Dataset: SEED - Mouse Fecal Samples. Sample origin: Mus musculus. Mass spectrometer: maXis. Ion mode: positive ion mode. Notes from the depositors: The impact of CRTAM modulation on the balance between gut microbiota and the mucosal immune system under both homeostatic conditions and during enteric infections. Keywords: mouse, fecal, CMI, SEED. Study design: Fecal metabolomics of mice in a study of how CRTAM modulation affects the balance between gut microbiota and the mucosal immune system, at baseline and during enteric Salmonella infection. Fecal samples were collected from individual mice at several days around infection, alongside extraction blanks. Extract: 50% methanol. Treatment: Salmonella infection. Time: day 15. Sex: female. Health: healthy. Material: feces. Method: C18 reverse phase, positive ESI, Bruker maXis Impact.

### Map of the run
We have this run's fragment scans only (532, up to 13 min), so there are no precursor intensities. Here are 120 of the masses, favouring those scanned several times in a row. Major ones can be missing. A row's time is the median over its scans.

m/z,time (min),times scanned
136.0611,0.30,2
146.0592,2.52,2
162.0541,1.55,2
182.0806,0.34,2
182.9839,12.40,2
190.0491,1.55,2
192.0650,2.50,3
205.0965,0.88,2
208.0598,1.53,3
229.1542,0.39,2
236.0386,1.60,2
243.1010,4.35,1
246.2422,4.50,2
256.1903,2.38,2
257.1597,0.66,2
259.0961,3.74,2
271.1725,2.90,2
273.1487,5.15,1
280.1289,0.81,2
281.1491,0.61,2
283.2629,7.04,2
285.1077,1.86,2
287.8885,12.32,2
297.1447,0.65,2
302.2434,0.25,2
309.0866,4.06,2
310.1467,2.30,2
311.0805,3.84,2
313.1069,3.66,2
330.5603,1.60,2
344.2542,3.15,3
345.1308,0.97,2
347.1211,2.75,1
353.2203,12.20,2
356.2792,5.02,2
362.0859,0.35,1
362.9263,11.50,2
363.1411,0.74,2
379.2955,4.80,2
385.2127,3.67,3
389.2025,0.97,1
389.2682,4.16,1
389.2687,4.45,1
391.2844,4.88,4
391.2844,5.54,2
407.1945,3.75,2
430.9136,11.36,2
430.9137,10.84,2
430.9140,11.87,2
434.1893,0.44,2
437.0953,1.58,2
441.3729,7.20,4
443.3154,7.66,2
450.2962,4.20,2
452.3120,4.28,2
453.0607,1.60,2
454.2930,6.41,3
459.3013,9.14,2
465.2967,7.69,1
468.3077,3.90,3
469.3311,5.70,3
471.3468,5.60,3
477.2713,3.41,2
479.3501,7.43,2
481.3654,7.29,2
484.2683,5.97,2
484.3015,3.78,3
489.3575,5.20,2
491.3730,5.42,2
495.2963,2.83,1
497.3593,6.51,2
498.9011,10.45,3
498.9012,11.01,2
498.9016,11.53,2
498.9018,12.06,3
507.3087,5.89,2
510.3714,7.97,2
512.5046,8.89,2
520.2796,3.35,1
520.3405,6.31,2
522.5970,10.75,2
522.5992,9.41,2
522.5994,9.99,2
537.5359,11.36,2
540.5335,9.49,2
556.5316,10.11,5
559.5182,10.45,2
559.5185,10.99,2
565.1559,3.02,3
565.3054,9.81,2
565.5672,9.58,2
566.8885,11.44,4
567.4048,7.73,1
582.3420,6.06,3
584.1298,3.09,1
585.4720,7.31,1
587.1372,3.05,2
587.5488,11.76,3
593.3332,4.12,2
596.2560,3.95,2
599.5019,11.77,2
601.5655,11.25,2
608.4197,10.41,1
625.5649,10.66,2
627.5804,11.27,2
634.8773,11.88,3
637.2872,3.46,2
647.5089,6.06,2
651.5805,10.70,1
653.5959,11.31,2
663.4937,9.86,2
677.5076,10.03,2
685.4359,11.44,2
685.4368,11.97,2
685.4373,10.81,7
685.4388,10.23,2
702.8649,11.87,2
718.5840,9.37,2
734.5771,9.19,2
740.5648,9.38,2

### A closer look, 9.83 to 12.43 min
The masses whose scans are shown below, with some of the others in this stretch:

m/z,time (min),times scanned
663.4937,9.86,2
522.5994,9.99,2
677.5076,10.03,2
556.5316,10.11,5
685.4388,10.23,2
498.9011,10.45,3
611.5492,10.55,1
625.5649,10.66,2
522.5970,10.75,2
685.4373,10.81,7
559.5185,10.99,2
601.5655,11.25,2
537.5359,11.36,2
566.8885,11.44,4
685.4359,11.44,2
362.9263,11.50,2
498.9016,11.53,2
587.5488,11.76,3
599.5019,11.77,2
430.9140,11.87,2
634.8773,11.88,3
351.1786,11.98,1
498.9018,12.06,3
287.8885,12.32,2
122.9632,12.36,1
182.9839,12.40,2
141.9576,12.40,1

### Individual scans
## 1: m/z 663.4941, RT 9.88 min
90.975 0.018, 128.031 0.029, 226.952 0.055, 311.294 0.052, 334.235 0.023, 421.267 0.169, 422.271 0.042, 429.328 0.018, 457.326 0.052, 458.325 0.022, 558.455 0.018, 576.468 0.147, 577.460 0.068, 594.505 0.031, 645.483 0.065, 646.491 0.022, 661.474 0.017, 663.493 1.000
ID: Tentatively Topostin D (D640), CCCCCCCCCCCCCC(CC(=O)NCC(=O)NC(CO)C(=O)O)OC(=O)CCCCCCCCCCCC(C)C or a related isomer (C36H68N2O7, [M+Na]+). A better scan would help confirm this. Estimated probability 0.52.
Fragment ions: 663.493 C36H68N2NaO7+ (precursor); 594.505 C36H68NO5+ loss of NNaO2; 421.267 C21H38N2NaO5+; 311.294 C20H39O2+; 128.031 C3H7NNaO3+

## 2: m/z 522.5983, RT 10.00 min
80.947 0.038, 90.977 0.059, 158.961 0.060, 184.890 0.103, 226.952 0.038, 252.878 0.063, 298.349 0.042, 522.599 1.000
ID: Likely inorganic or metal-containing ion. Estimated probability 0.80.

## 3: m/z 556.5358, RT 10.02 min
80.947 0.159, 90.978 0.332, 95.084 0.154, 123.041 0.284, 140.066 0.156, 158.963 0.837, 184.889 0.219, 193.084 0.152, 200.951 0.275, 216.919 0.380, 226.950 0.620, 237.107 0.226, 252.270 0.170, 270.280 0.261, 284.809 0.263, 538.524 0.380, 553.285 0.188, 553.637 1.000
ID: Likely inorganic or metal-containing ion. Estimated probability 0.65.

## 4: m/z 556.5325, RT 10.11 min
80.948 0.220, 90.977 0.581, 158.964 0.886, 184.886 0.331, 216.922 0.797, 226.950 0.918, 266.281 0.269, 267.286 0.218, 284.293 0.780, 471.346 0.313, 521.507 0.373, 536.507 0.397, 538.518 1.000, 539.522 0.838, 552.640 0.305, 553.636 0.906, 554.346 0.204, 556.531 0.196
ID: Ion C34H70NO4+, likely [M+H]+ of C34H69NO4; structure open. Much of the strong signal is not assigned to this ion.

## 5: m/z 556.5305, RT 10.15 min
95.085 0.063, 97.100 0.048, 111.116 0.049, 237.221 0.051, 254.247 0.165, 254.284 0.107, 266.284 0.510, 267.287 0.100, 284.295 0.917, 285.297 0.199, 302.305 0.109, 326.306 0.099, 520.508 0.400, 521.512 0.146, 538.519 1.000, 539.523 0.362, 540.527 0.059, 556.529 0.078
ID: Probably Cer 34:0;O3, C34H69NO4, as [M+H]+. Estimated probability 0.87.
Fragment ions: 556.529 C34H70NO4+ (precursor); 538.519 C34H68NO3+ loss of H2O; 520.508 C34H66NO2+ loss of 2 H2O; 326.306 C20H40NO2+; 302.305 C18H40NO2+; 284.295 C18H38NO+; 266.284 C18H36N+; 254.284 C17H36N+; 254.247 C16H32NO+; 237.221 C16H29O+; 111.116 C8H15+; 97.100 C7H13+; 95.085 C7H11+

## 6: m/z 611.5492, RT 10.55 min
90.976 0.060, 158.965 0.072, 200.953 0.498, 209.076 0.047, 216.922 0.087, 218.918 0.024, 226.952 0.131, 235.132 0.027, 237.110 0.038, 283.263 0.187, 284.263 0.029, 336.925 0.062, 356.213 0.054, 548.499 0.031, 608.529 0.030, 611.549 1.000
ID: Likely inorganic or metal-containing ion. Estimated probability 0.80.

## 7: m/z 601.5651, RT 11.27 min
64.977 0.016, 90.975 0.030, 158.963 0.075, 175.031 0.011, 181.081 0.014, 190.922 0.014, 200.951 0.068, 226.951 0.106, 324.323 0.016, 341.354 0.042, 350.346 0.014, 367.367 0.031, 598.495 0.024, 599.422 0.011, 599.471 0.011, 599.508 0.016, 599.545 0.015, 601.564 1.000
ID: Likely inorganic or metal-containing ion. Estimated probability 0.80.

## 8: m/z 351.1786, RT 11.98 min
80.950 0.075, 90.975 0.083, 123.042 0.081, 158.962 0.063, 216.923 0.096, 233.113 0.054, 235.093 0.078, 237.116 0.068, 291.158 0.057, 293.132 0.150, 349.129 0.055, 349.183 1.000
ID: Tentative composition C17H28NaO6+. The call may need more than this one scan. Much of the strong signal is not assigned to this ion.

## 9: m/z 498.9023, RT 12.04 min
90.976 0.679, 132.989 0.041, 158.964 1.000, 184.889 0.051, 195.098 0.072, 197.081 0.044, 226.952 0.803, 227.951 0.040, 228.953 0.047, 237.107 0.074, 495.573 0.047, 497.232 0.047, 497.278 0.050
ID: Likely salt cluster ion. Estimated probability 0.96.

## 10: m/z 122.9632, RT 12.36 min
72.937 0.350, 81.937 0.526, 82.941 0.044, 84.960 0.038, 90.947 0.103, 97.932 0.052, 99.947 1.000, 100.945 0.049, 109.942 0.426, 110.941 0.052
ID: Likely inorganic or metal-containing ion. Estimated probability 0.80.

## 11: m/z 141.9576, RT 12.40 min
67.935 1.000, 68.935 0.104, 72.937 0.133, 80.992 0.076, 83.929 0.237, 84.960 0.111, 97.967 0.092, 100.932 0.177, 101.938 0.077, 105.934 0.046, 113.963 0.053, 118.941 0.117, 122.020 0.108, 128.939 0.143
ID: Likely inorganic or metal-containing ion. Estimated probability 0.80.

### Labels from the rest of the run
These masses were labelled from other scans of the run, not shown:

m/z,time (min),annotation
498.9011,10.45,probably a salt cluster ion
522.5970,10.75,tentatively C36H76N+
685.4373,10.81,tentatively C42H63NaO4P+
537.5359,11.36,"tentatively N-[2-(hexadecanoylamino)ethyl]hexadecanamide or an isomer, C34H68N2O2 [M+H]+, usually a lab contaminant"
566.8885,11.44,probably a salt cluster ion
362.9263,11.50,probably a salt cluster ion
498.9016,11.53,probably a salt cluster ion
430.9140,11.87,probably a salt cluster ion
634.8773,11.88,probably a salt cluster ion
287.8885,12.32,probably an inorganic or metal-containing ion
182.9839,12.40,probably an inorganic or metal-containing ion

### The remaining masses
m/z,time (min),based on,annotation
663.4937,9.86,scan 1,"tentatively Topostin D (D640) or an isomer, C36H68N2O7 [M+Na]+"
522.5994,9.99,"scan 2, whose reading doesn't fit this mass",unassigned
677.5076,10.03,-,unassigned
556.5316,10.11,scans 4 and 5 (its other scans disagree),"likely Cer 34:0;O3, C34H69NO4 [M+H]+"
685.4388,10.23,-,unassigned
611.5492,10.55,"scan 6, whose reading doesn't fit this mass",unassigned
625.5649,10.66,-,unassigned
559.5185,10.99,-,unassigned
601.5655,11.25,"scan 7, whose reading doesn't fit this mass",unassigned
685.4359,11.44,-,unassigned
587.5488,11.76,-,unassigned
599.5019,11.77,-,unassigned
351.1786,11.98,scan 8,tentatively C17H28NaO6+ (the spectrum may be mixed)
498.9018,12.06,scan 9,probably a salt cluster ion
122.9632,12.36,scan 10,probably an inorganic or metal-containing ion
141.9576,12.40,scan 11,probably an inorganic or metal-containing ion